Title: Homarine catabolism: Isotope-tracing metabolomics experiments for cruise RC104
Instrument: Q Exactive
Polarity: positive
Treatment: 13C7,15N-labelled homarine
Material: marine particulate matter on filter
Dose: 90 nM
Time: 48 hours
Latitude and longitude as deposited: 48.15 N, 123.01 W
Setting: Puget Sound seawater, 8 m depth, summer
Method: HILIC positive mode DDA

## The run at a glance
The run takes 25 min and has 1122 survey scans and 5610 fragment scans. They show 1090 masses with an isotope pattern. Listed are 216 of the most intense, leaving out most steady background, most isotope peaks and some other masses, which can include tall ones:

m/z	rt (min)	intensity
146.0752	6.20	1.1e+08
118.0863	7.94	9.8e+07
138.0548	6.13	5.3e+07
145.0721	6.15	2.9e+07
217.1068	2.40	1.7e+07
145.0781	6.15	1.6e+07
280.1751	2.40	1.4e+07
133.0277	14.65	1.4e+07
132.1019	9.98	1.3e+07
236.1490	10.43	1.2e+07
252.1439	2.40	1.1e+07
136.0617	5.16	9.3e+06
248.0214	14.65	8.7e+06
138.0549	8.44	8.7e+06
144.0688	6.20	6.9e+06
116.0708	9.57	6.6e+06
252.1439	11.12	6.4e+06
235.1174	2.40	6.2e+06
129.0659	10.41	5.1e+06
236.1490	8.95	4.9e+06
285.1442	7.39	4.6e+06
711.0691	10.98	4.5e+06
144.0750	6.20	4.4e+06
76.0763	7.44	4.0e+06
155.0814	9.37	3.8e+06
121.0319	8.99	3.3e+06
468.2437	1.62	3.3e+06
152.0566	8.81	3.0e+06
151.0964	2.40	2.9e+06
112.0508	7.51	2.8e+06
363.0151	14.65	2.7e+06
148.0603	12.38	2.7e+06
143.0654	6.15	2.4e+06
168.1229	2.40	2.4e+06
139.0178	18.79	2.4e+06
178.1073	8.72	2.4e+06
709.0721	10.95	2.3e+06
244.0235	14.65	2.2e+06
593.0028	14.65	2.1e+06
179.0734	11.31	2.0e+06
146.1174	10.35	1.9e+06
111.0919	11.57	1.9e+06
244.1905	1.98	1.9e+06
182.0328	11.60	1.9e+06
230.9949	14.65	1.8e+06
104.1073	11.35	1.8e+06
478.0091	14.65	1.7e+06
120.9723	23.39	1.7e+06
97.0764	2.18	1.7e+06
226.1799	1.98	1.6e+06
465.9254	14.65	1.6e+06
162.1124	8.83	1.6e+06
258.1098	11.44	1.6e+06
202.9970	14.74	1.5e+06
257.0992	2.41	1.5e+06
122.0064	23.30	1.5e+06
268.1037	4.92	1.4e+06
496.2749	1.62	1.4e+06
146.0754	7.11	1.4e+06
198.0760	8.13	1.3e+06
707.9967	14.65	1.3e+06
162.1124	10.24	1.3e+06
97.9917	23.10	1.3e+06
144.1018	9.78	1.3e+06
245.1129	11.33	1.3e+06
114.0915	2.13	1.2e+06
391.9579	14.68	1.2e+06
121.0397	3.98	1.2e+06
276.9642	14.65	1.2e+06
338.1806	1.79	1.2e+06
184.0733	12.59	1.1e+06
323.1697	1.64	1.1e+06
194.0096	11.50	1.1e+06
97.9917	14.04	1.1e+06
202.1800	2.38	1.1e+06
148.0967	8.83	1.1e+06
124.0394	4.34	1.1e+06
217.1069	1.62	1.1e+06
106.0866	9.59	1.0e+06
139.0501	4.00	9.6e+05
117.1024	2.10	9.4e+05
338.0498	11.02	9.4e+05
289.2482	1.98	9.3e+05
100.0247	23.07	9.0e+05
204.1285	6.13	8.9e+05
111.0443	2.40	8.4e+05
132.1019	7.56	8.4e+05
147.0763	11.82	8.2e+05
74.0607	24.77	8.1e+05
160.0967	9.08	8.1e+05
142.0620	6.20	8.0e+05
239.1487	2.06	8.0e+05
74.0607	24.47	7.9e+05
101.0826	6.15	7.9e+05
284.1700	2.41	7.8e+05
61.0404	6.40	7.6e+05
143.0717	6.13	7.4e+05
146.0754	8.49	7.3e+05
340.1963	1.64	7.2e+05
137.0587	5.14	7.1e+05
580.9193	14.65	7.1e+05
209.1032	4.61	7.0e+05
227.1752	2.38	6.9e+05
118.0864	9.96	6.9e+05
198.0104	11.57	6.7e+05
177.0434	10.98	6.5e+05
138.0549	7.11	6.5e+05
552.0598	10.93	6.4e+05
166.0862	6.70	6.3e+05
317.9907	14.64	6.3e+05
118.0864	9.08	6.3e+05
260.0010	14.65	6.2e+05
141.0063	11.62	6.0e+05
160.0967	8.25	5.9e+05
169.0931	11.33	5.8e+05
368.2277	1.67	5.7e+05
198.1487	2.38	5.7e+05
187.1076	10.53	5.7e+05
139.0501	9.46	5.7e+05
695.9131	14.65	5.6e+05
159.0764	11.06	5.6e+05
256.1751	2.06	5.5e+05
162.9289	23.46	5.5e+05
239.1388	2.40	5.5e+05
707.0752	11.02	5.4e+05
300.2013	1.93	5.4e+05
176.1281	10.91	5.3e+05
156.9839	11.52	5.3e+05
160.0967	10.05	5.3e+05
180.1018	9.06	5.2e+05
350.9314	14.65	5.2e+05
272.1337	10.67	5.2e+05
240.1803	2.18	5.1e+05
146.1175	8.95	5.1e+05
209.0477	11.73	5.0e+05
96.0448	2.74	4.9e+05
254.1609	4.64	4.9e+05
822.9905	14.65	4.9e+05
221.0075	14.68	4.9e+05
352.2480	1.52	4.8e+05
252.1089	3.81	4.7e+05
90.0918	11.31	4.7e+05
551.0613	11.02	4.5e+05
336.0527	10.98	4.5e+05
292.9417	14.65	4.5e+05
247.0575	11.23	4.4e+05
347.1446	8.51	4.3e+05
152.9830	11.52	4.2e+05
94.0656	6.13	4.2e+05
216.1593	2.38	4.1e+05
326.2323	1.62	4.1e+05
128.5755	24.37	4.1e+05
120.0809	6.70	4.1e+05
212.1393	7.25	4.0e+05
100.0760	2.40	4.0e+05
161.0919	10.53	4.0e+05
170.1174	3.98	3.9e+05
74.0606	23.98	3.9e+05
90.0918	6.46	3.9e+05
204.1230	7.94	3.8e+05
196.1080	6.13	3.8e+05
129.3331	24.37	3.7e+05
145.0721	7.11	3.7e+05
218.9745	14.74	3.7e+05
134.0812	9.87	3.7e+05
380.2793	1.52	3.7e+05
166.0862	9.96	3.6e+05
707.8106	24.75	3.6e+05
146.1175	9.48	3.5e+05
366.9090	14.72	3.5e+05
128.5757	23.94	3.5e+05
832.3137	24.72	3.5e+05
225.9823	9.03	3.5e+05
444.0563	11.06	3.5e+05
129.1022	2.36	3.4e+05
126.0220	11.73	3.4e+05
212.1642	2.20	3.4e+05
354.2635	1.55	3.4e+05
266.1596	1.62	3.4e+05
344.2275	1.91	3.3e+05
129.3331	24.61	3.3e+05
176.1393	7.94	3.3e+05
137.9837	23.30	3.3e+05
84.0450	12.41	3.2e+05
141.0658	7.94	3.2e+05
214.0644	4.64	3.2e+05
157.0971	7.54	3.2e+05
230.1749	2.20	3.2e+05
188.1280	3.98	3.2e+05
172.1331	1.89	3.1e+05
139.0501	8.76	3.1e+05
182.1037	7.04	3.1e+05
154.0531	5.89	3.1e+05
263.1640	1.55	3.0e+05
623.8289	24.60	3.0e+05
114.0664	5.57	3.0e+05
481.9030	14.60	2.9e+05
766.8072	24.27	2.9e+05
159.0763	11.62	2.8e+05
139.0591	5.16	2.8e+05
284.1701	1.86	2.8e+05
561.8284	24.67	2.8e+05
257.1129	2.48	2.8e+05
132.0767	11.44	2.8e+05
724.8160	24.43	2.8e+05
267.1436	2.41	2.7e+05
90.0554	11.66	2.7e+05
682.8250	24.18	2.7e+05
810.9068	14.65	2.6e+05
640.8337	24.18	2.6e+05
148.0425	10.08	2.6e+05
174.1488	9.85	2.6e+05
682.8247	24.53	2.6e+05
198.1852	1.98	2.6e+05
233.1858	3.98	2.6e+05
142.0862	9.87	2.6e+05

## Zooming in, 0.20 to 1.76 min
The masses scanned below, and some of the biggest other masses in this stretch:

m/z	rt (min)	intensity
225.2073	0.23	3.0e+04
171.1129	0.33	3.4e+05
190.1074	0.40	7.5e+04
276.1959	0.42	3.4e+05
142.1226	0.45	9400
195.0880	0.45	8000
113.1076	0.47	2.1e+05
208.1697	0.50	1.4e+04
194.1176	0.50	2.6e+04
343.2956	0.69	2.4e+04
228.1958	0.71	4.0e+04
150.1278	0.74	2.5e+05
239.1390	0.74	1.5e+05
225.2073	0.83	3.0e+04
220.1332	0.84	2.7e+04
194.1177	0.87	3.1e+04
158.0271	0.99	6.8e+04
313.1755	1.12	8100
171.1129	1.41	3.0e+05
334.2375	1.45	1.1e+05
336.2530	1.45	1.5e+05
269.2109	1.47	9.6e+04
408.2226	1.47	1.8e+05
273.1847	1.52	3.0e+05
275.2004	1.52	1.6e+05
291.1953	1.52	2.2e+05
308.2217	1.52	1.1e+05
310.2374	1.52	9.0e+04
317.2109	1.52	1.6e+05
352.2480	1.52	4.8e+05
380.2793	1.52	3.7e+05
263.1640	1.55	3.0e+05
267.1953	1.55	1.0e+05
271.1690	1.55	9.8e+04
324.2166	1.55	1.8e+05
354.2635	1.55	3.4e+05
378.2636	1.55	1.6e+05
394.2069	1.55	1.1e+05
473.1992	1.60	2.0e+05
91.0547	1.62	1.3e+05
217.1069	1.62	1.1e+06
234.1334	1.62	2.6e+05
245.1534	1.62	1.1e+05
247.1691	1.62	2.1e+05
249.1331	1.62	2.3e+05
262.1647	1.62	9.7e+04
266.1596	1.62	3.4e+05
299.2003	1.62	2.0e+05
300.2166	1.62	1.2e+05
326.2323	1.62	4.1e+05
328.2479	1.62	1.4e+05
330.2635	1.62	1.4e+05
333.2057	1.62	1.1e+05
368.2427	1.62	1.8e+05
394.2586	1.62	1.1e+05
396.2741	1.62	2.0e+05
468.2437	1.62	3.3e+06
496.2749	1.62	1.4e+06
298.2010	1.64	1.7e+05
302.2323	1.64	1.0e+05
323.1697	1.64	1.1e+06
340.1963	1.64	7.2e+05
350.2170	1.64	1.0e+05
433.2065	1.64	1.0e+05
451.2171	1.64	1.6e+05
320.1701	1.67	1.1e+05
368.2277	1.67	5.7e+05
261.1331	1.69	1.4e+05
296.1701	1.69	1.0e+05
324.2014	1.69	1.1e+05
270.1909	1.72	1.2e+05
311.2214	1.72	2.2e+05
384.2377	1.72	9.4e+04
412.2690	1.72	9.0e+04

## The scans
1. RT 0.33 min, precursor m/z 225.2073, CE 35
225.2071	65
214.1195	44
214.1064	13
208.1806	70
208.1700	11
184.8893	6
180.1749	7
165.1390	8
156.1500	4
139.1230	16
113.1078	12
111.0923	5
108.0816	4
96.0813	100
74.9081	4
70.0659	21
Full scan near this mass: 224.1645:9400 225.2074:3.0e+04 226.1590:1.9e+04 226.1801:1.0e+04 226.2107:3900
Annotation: C12H25N4+; most likely C12H24N4 as [M+H]+. No structure assigned. (p = 0.90).
Ranked candidates for C12H24N4 [M+H]+:
- CC1CC2NC(C)NC3NC(C)CC(N1)C23 0.14
- 5,12-dimethyl-1,4,8,11-tetrazacyclotetradeca-4,11-diene, CC1=NCCNCCC(C)=NCCNCC1 0.10
- CC1CC2NC(C)CC3NC(C)CC(N1)N32 0.04
- not listed 0.72
Peaks:
- m/z 225.2071 C12H25N4+ precursor
- m/z 208.1806 C12H22N3+ (NH3 lost)
- m/z 165.1390 C10H17N2+ (C2H8N2 lost)
- m/z 139.1230 C8H15N2+ (C4H10N2 lost)
- m/z 113.1078 C6H13N2+
- m/z 111.0923 C6H11N2+
- m/z 108.0816 C7H10N+
- m/z 96.0813 C6H10N+
- m/z 70.0659 C4H8N+

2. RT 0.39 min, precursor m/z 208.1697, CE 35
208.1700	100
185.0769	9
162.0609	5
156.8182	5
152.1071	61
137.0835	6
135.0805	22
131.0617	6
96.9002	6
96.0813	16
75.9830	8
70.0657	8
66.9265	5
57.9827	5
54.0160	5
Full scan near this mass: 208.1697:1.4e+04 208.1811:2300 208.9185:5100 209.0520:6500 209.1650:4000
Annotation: Ion formula C13H22NO+; adduct and structure open. (p = 0.98).
Ranked candidates for C13H21NO [M+H]+:
- 4-[2-(tert-butylamino)ethyl]-2-methylphenol, Cc1cc(CCNC(C)(C)C)ccc1O 0.12
- 4-[3-(tert-butylamino)propyl]phenol, CC(C)(C)NCCCc1ccc(O)cc1 0.06
- not listed 0.82
Peaks:
- m/z 208.1700 C13H22NO+ precursor
- m/z 152.1071 C9H14NO+ (C4H8 lost)
- m/z 135.0805 C9H11O+ (C4H11N lost)
- m/z 96.0813 C6H10N+
- m/z 70.0657 C4H8N+

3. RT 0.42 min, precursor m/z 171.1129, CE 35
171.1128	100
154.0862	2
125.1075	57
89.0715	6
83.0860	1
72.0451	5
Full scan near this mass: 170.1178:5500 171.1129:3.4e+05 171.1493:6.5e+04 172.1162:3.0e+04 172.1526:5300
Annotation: C8H15N2O2+; most likely C8H14N2O2 as [M+H]+. No structure assigned. (p = 0.85).
Peaks:
- m/z 171.1128 C8H15N2O2+ precursor
- m/z 125.1075 C7H13N2+ (CH2O2 lost)
- m/z 89.0715 C3H9N2O+ (C5H6O lost)
- m/z 72.0451 C3H6NO+ (C5H9NO lost)

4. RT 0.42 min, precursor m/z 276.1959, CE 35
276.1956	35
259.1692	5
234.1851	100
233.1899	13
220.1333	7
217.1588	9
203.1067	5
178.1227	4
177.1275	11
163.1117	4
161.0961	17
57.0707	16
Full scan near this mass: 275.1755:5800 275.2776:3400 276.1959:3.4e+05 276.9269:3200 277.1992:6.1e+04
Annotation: Ion formula C17H26NO2+; adduct and structure open. (p = 0.93).
Ranked candidates for C17H25NO2 [M+H]+:
- CC(C)(C)c1cc(C2CC(=O)N2)cc(C(C)(C)C)c1O (in silico) 0.10
- 3-(3,5-ditert-butyl-2-hydroxyphenyl)prop-2-enamide, CC(C)(C)c1cc(C=CC(N)=O)c(O)c(C(C)(C)C)c1 0.03
- not listed 0.87
Peaks:
- m/z 276.1956 C17H26NO2+ precursor
- m/z 259.1692 C17H23O2+ (NH3 lost)
- m/z 234.1851 C15H24NO+ (C2H2O lost)
- m/z 233.1899 C16H25O+ (HNCO lost)
- m/z 220.1333 C13H18NO2+ (C4H8 lost)
- m/z 217.1588 C15H21O+ (C2H5NO lost)
- m/z 203.1067 C13H15O2+ (C4H11N lost)
- m/z 178.1227 C11H16NO+ (C6H10O lost)
- m/z 177.1275 C12H17O+ (C5H9NO lost)
- m/z 161.0961 C11H13O+
- m/z 57.0707 C4H9+

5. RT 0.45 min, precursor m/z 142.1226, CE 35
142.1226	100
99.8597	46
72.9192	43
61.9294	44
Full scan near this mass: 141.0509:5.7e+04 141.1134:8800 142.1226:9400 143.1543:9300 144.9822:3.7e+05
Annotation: Ion formula C8H16NO+; adduct and structure open. The spectrum may be mixed.

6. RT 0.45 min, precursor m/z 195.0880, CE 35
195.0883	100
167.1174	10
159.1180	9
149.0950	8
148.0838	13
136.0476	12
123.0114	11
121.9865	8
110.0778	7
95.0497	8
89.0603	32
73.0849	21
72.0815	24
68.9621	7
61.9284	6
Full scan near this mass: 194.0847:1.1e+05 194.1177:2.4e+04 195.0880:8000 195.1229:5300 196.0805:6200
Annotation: Best ion formula, uncertain: C7H16NO3S+. The selected precursor is its M+1 isotope peak. The spectrum may be mixed.

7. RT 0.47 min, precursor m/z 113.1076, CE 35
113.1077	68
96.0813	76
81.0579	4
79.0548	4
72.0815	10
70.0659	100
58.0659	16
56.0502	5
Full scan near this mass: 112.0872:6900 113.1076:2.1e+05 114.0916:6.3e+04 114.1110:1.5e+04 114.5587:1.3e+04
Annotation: C6H13N2+; most likely C6H12N2 as [M+H]+. No structure assigned. (p = 0.96).
Peaks:
- m/z 113.1077 C6H13N2+ precursor
- m/z 96.0813 C6H10N+ (NH3 lost)
- m/z 72.0815 C4H10N+ (C2H3N lost)
- m/z 70.0659 C4H8N+ (C2H5N lost)
- m/z 58.0659 C3H8N+ (C3H5N lost)
- m/z 56.0502 C3H6N+ (C3H7N lost)

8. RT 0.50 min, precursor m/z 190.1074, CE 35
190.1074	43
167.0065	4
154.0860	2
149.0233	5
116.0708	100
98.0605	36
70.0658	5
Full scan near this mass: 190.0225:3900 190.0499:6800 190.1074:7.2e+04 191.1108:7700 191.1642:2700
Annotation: Ion formula C8H16NO4+; adduct and structure open. (p = 1.00). Class: Carboxylic acids and derivatives.
Peaks:
- m/z 190.1074 C8H16NO4+ precursor
- m/z 116.0708 C5H10NO2+ (C3H6O2 lost)
- m/z 98.0605 C5H8NO+ (C3H8O3 lost)
- m/z 70.0658 C4H8N+

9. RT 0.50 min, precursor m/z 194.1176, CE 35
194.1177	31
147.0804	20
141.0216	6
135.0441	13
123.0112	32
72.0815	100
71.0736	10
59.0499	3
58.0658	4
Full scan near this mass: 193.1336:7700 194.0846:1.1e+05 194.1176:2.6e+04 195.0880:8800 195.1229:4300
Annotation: Ion formula C11H16NO2+; adduct and structure open. (p = 1.00).
Peaks:
- m/z 194.1177 C11H16NO2+ precursor
- m/z 147.0804 C10H11O+ (CH5NO lost)
- m/z 135.0441 C8H7O2+ (C3H9N lost)
- m/z 72.0815 C4H10N+
- m/z 58.0658 C3H8N+

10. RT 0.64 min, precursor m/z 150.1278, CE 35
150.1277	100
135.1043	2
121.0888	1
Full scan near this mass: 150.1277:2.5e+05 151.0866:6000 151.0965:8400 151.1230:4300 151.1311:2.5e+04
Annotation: Ion formula C10H16N+; adduct and structure open. (p = 1.00).
Peaks:
- m/z 150.1277 C10H16N+ precursor
- m/z 135.1043 C9H13N+•
- m/z 121.0888 C8H11N+•

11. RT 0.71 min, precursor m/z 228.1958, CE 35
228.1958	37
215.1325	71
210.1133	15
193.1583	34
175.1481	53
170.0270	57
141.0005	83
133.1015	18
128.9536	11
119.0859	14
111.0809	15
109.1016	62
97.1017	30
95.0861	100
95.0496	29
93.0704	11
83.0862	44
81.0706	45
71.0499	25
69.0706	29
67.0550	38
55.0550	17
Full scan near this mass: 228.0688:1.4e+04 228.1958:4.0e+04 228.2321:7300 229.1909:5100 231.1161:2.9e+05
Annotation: Ion formula C13H26NO2+; adduct and structure open. (p = 1.00).
Peaks:
- m/z 228.1958 C13H26NO2+ precursor
- m/z 193.1583 C13H21O+ (H2O + NH3 lost)
- m/z 175.1481 C13H19+ (2 H2O + NH3 lost)
- m/z 133.1015 C10H13+
- m/z 119.0859 C9H11+
- m/z 111.0809 C7H11O+
- m/z 109.1016 C8H13+
- m/z 97.1017 C7H13+
- m/z 95.0861 C7H11+
- m/z 95.0496 C6H7O+
- m/z 93.0704 C7H9+
- m/z 83.0862 C6H11+
- m/z 81.0706 C6H9+
- m/z 71.0499 C4H7O+
- m/z 69.0706 C5H9+
- m/z 67.0550 C5H7+
- m/z 55.0550 C4H7+

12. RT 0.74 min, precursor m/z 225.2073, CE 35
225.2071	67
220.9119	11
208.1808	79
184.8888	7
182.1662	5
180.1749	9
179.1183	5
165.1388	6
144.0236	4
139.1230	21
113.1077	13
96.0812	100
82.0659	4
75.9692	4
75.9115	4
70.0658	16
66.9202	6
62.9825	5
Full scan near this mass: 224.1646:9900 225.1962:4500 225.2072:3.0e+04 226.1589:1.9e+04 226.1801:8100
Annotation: C12H25N4+; most likely C12H24N4 as [M+H]+. No structure assigned. (p = 0.91).
Ranked candidates for C12H24N4 [M+H]+:
- CC1CC2NC(C)NC3NC(C)CC(N1)C23 0.14
- 5,12-dimethyl-1,4,8,11-tetrazacyclotetradeca-4,11-diene, CC1=NCCNCCC(C)=NCCNCC1 0.10
- CC1CC2NC(C)CC3NC(C)CC(N1)N32 0.04
- not listed 0.72
Peaks:
- m/z 225.2071 C12H25N4+ precursor
- m/z 208.1808 C12H22N3+ (NH3 lost)
- m/z 182.1662 C10H20N3+ (C2H5N lost)
- m/z 165.1388 C10H17N2+ (C2H8N2 lost)
- m/z 139.1230 C8H15N2+ (C4H10N2 lost)
- m/z 113.1077 C6H13N2+
- m/z 96.0812 C6H10N+
- m/z 82.0659 C5H8N+
- m/z 70.0658 C4H8N+

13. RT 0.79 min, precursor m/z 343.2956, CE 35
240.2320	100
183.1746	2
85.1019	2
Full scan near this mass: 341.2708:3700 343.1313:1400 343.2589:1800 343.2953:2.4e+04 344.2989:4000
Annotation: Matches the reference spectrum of Lauramidopropyl betaine. Formula C19H39N2O3, ion [M]+, structure OC(=O)C[N+](C)(C)CCCNC(=O)CCCCCCCCCCC. Chain, branch and double-bond positions are not determined.
Peaks:
- m/z 240.2320 C15H30NO+
- m/z 85.1019 C6H13+

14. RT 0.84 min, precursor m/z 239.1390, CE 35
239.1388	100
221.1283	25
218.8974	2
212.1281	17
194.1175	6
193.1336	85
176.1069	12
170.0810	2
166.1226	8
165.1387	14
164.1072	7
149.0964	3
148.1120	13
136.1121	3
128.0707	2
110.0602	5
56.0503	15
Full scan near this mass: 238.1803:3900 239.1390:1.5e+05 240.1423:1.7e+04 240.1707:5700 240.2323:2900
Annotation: Ion formula C12H19N2O3+; adduct and structure open. (p = 0.98).
Peaks:
- m/z 239.1388 C12H19N2O3+ precursor
- m/z 221.1283 C12H17N2O2+ (H2O lost)
- m/z 212.1281 C11H18NO3+ (HCN lost)
- m/z 194.1175 C11H16NO2+ (CH3NO lost)
- m/z 193.1336 C11H17N2O+ (CH2O2 lost)
- m/z 176.1069 C11H14NO+ (CH5NO2 lost)
- m/z 166.1226 C10H16NO+ (C2H3NO2 lost)
- m/z 165.1387 C10H17N2+ (C2H2O3 lost)
- m/z 164.1072 C10H14NO+ (C2H5NO2 lost)
- m/z 148.1120 C10H14N+ (C2H5NO3 lost)
- m/z 110.0602 C6H8NO+
- m/z 56.0503 C3H6N+

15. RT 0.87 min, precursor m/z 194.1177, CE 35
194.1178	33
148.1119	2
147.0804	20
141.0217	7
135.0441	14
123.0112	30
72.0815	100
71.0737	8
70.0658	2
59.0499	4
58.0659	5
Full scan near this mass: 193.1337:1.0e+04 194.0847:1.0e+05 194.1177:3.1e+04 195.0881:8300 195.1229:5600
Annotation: Ion formula C11H16NO2+; adduct and structure open. (p = 1.00).
Peaks:
- m/z 194.1178 C11H16NO2+ precursor
- m/z 147.0804 C10H11O+ (CH5NO lost)
- m/z 135.0441 C8H7O2+ (C3H9N lost)
- m/z 72.0815 C4H10N+
- m/z 59.0499 C3H7O+
- m/z 58.0659 C3H8N+

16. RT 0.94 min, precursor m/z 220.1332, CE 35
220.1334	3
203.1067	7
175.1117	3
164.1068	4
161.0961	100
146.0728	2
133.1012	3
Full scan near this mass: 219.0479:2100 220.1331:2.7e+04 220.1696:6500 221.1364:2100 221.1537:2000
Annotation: Ion formula C13H18NO2+; adduct and structure open. (p = 0.98).
Peaks:
- m/z 220.1334 C13H18NO2+ precursor
- m/z 203.1067 C13H15O2+ (NH3 lost)
- m/z 161.0961 C11H13O+ (C2H5NO lost)

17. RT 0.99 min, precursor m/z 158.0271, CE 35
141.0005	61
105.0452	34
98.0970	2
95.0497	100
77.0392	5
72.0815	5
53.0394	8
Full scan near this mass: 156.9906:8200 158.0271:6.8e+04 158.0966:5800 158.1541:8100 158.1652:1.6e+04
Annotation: [M+H]+, C6H7NO2S, N=S(=O)(O)c1ccccc1, Benzenesulfonamide [level 2].
Peaks:
- m/z 141.0005 C6H5O2S+ (NH3 lost)
- m/z 95.0497 C6H7O+ (HNOS lost)
- m/z 77.0392 C6H5+ phenyl
- m/z 53.0394 C4H5+

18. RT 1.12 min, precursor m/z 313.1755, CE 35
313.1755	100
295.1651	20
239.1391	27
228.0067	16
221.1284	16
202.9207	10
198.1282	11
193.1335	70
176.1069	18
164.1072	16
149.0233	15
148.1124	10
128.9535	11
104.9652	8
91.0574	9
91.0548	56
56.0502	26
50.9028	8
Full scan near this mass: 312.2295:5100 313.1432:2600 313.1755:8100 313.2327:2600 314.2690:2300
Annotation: Best ion formula, uncertain: C15H25N2O5+. (p = 0.51).
Peaks:
- m/z 313.1755 C15H25N2O5+ precursor
- m/z 295.1651 C15H23N2O4+ (H2O lost)
- m/z 239.1391 C12H19N2O3+ (C3H6O2 lost)
- m/z 221.1284 C12H17N2O2+ (C3H8O3 lost)
- m/z 198.1282 C14H16N+
- m/z 193.1335 C11H17N2O+
- m/z 176.1069 C11H14NO+
- m/z 164.1072 C10H14NO+
- m/z 149.0233 C8H5O3+
- m/z 148.1124 C10H14N+
- m/z 91.0548 C7H7+
- m/z 56.0502 C3H6N+

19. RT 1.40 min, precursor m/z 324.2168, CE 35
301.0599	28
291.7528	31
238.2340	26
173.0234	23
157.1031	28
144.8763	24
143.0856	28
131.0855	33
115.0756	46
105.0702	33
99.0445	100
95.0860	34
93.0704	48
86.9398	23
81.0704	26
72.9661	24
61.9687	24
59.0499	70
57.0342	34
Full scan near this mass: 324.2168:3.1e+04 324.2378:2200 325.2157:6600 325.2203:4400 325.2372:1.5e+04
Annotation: Ion formula C18H30NO4+; adduct and structure open. (p = 0.90).
Peaks:
- m/z 143.0856 C11H11+
- m/z 131.0855 C10H11+
- m/z 115.0756 C6H11O2+
- m/z 105.0702 C8H9+
- m/z 99.0445 C5H7O2+
- m/z 95.0860 C7H11+
- m/z 93.0704 C7H9+
- m/z 81.0704 C6H9+
- m/z 59.0499 C3H7O+
- m/z 57.0342 C3H5O+

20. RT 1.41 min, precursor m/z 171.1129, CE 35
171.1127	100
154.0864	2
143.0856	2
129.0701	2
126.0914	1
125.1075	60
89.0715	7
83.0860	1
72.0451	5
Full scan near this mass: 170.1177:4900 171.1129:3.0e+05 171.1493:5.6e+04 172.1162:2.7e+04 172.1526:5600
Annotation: C8H15N2O2+; most likely C8H14N2O2 as [M+H]+. No structure assigned. (p = 0.85).
Peaks:
- m/z 171.1127 C8H15N2O2+ precursor
- m/z 125.1075 C7H13N2+ (CH2O2 lost)
- m/z 89.0715 C3H9N2O+ (C5H6O lost)
- m/z 72.0451 C3H6NO+ (C5H9NO lost)

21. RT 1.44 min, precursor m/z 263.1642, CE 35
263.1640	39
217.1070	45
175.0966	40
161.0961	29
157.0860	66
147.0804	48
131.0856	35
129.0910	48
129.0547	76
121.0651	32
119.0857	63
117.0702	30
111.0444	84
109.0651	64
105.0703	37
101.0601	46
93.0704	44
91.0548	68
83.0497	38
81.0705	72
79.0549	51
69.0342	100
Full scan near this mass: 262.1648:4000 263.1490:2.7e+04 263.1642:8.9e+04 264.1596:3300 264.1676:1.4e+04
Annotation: Ion formula C16H23O3+; adduct and structure open. (p = 1.00).
Peaks:
- m/z 263.1640 C16H23O3+ precursor
- m/z 161.0961 C11H13O+
- m/z 157.0860 C8H13O3+
- m/z 147.0804 C10H11O+
- m/z 131.0856 C10H11+
- m/z 129.0910 C7H13O2+
- m/z 129.0547 C6H9O3+
- m/z 121.0651 C8H9O+
- m/z 119.0857 C9H11+
- m/z 117.0702 C9H9+
- m/z 111.0444 C6H7O2+
- m/z 109.0651 C7H9O+
- m/z 105.0703 C8H9+
- m/z 101.0601 C5H9O2+
- m/z 93.0704 C7H9+
- m/z 91.0548 C7H7+
- m/z 83.0497 C5H7O+
- m/z 81.0705 C6H9+
- m/z 79.0549 C6H7+
- m/z 69.0342 C4H5O+

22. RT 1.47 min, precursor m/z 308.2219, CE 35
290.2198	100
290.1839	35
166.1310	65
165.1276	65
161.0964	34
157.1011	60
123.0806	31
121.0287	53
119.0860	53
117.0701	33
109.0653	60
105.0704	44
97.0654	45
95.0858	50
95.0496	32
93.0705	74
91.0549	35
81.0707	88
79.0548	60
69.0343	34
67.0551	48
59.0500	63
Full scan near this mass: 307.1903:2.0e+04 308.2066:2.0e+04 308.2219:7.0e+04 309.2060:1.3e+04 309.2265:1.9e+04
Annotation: Low-mass fragments fit 165.1276 C11H17O+, 123.0806 C8H11O+, 119.0860 C9H11+, 117.0701 C9H9+, 109.0653 C7H9O+, 105.0704 C8H9+, 97.0654 C6H9O+, 95.0858 C7H11+, 95.0496 C6H7O+, 93.0705 C7H9+, 91.0549 C7H7+, 79.0548 C6H7+. Possible markers: 91.0549 (benzyl or tropylium).

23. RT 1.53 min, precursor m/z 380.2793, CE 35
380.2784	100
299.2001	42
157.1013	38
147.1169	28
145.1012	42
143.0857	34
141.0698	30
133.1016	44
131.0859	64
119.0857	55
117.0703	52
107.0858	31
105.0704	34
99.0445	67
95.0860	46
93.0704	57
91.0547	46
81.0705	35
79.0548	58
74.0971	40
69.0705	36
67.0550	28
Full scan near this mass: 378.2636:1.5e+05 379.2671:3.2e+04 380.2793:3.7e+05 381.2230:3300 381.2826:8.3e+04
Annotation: Ion formula C22H38NO4+; adduct and structure open. (p = 0.99).
Peaks:
- m/z 380.2784 C22H38NO4+ precursor
- m/z 157.1013 C12H13+
- m/z 147.1169 C11H15+
- m/z 145.1012 C11H13+
- m/z 143.0857 C11H11+
- m/z 141.0698 C11H9+
- m/z 133.1016 C10H13+
- m/z 131.0859 C10H11+
- m/z 119.0857 C9H11+
- m/z 117.0703 C9H9+
- m/z 107.0858 C8H11+
- m/z 105.0704 C8H9+
- m/z 99.0445 C5H7O2+
- m/z 95.0860 C7H11+
- m/z 93.0704 C7H9+
- m/z 91.0547 C7H7+
- m/z 81.0705 C6H9+
- m/z 79.0548 C6H7+
- m/z 69.0705 C5H9+
- m/z 67.0550 C5H7+

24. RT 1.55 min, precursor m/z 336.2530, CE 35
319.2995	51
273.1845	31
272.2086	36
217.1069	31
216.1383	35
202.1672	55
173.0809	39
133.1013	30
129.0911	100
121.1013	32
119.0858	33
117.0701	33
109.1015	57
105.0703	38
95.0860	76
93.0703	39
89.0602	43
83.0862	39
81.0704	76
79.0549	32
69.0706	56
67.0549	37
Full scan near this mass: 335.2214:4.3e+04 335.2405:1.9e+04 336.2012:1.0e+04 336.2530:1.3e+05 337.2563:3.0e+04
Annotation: Ion formula C20H34NO3+; adduct and structure open. (p = 1.00).
Peaks:
- m/z 133.1013 C10H13+
- m/z 129.0911 C7H13O2+
- m/z 121.1013 C9H13+
- m/z 119.0858 C9H11+
- m/z 117.0701 C9H9+
- m/z 109.1015 C8H13+
- m/z 105.0703 C8H9+
- m/z 95.0860 C7H11+
- m/z 93.0703 C7H9+
- m/z 83.0862 C6H11+
- m/z 81.0704 C6H9+
- m/z 79.0549 C6H7+
- m/z 69.0706 C5H9+
- m/z 67.0549 C5H7+

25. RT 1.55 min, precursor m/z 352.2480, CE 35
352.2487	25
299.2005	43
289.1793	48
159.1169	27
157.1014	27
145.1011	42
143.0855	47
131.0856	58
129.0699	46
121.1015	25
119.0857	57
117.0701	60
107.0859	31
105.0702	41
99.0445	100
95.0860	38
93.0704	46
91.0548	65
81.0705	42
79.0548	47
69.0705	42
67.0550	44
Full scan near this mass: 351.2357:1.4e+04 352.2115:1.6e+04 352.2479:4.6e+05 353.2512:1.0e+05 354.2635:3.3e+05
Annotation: C20H34NO4+; most likely C20H30O4 as [M+NH4]+. No structure assigned. (p = 0.85).
Peaks:
- m/z 352.2487 C20H34NO4+ precursor
- m/z 299.2005 C20H27O2+ (2 H2O + NH3 lost)
- m/z 159.1169 C12H15+
- m/z 157.1014 C12H13+
- m/z 145.1011 C11H13+
- m/z 143.0855 C11H11+
- m/z 131.0856 C10H11+
- m/z 129.0699 C10H9+
- m/z 121.1015 C9H13+
- m/z 119.0857 C9H11+
- m/z 117.0701 C9H9+
- m/z 107.0859 C8H11+
- m/z 105.0702 C8H9+
- m/z 99.0445 C5H7O2+
- m/z 95.0860 C7H11+
- m/z 93.0704 C7H9+
- m/z 91.0548 C7H7+
- m/z 81.0705 C6H9+
- m/z 79.0548 C6H7+
- m/z 69.0705 C5H9+
- m/z 67.0550 C5H7+

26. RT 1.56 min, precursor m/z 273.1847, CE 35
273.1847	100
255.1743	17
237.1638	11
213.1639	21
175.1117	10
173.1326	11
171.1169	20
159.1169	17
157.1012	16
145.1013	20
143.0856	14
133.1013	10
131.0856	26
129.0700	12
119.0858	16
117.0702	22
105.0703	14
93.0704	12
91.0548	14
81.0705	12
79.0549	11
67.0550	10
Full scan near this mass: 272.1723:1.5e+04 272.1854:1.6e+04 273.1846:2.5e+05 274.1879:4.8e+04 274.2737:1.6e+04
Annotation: Ion formula C18H25O2+; adduct and structure open. (p = 1.00).
Peaks:
- m/z 273.1847 C18H25O2+ precursor
- m/z 255.1743 C18H23O+ (H2O lost)
- m/z 237.1638 C18H21+ (2 H2O lost)
- m/z 213.1639 C16H21+ (C2H4O2 lost)
- m/z 175.1117 C12H15O+ (C6H10O lost)
- m/z 173.1326 C13H17+
- m/z 171.1169 C13H15+
- m/z 159.1169 C12H15+
- m/z 157.1012 C12H13+
- m/z 145.1013 C11H13+
- m/z 143.0856 C11H11+
- m/z 133.1013 C10H13+
- m/z 131.0856 C10H11+
- m/z 129.0700 C10H9+
- m/z 119.0858 C9H11+
- m/z 117.0702 C9H9+
- m/z 105.0703 C8H9+
- m/z 93.0704 C7H9+
- m/z 91.0548 C7H7+
- m/z 81.0705 C6H9+
- m/z 79.0549 C6H7+
- m/z 67.0550 C5H7+

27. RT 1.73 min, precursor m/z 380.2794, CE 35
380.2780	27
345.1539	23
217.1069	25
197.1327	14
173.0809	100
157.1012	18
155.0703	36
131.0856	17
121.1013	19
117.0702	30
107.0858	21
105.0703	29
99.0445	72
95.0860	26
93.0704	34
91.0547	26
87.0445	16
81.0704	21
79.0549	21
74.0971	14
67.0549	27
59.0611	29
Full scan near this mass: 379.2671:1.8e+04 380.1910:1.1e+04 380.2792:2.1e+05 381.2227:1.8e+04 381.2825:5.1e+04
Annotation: Ion formula C22H38NO4+; adduct and structure open. (p = 0.99).
Peaks:
- m/z 380.2780 C22H38NO4+ precursor
- m/z 197.1327 C15H17+
- m/z 173.0809 C8H13O4+
- m/z 157.1012 C12H13+
- m/z 155.0703 C8H11O3+
- m/z 131.0856 C10H11+
- m/z 121.1013 C9H13+
- m/z 117.0702 C9H9+
- m/z 107.0858 C8H11+
- m/z 105.0703 C8H9+
- m/z 99.0445 C5H7O2+
- m/z 95.0860 C7H11+
- m/z 93.0704 C7H9+
- m/z 91.0547 C7H7+
- m/z 87.0445 C4H7O2+
- m/z 81.0704 C6H9+
- m/z 79.0549 C6H7+
- m/z 67.0549 C5H7+

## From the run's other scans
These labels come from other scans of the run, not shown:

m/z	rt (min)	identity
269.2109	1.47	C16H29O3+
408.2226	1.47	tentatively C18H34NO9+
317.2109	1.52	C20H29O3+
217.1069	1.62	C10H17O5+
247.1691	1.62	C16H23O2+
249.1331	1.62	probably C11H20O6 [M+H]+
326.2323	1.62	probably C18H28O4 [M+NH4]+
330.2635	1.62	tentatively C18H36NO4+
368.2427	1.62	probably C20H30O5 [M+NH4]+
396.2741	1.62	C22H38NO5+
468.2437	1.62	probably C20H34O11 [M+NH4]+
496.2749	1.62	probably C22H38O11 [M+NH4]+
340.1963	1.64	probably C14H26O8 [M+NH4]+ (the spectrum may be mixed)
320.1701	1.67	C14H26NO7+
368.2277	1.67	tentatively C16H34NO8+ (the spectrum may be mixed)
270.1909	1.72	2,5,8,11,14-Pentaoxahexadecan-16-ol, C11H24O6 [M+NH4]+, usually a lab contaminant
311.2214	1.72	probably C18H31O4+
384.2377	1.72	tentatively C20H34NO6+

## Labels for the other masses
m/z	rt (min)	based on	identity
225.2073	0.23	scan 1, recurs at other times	probably C12H24N4 [M+H]+ (perhaps background, or a peak's tail)
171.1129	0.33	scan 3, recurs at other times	probably C8H14N2O2 [M+H]+ (perhaps background, or a peak's tail)
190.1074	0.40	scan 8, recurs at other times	C8H16NO4+ (perhaps background, or a peak's tail)
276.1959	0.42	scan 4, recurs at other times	C17H26NO2+ (perhaps background, or a peak's tail)
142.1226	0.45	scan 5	probably C8H16NO+ (the spectrum may be mixed)
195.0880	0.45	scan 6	perhaps an isotope peak of C7H16NO3S+
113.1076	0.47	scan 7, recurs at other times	probably C6H12N2 [M+H]+ (perhaps background, or a peak's tail)
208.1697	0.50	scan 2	C13H22NO+
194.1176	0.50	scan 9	C11H16NO2+
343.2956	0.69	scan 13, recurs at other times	putatively Lauramidopropyl betaine or an isomer, C19H39N2O3 [M]+, usually a lab contaminant (perhaps background, or a peak's tail)
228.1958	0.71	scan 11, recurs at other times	C13H26NO2+ (perhaps background, or a peak's tail)
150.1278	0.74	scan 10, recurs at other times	C10H16N+ (perhaps background, or a peak's tail)
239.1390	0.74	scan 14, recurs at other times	C12H19N2O3+ (perhaps background, or a peak's tail)
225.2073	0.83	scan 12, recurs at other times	probably C12H24N4 [M+H]+ (perhaps background, or a peak's tail)
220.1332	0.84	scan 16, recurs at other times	C13H18NO2+ (perhaps background, or a peak's tail)
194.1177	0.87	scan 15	C11H16NO2+
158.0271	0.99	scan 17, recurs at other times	putatively Benzenesulfonamide, C6H7NO2S [M+H]+ (perhaps background, or a peak's tail)
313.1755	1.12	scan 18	tentatively C15H25N2O5+
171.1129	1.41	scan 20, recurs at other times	probably C8H14N2O2 [M+H]+ (perhaps background, or a peak's tail)
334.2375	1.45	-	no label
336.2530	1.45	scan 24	C20H34NO3+
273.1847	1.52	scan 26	C18H25O2+
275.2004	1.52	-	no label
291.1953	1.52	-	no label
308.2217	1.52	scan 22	no label
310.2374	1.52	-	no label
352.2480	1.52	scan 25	probably C20H30O4 [M+NH4]+
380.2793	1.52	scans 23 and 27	C22H38NO4+
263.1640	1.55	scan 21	C16H23O3+
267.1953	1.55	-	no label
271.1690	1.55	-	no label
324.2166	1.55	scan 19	C18H30NO4+
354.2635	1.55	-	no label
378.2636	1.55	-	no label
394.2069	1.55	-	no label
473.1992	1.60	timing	probably [M+Na]+ of the molecule that gives 468.2437 (C20H34O11)
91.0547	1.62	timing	probably an in-source fragment of the molecule that gives 352.2480 (C20H30O4)
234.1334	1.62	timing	probably [M+NH4]+ of the molecule that gives 217.1069 (C10H16O5)
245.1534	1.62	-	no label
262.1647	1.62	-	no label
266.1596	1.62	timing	probably [M+NH4]+ of the molecule that gives 249.1331 (C11H20O6)
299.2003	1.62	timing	probably [M+H-2H2O]+ of the molecule that gives 352.2480 (C20H30O4)
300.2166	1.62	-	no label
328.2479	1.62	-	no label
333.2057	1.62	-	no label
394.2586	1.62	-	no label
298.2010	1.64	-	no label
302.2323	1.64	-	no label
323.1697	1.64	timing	probably [M+H]+ of the molecule that gives 340.1963 (C14H26O8)
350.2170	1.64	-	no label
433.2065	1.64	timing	probably [M+H-H2O]+ of the molecule that gives 468.2437 (C20H34O11)
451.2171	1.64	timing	probably [M+H]+ of the molecule that gives 468.2437 (C20H34O11)
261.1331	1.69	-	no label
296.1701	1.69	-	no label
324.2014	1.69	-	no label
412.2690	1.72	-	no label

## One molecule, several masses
- At 1.52 min, 3 masses probably come from one molecule, C20H30O4: 352.2480 [M+NH4]+, 299.2003 [M+H-2H2O]+ and 91.0547 fragment.
- At 1.62 min, 4 masses probably come from one molecule, C20H34O11: 468.2437 [M+NH4]+, 451.2171 [M+H]+, 473.1992 [M+Na]+ and 433.2065 [M+H-H2O]+.
- At 1.62 min, 2 masses probably come from one molecule, C11H20O6: 249.1331 [M+H]+ and 266.1596 [M+NH4]+.
- At 1.62 min, 2 masses probably come from one molecule, C10H16O5: 217.1069 [M+H]+ and 234.1334 [M+NH4]+.
- At 1.64 min, 2 masses probably come from one molecule, C14H26O8: 340.1963 [M+NH4]+ and 323.1697 [M+H]+.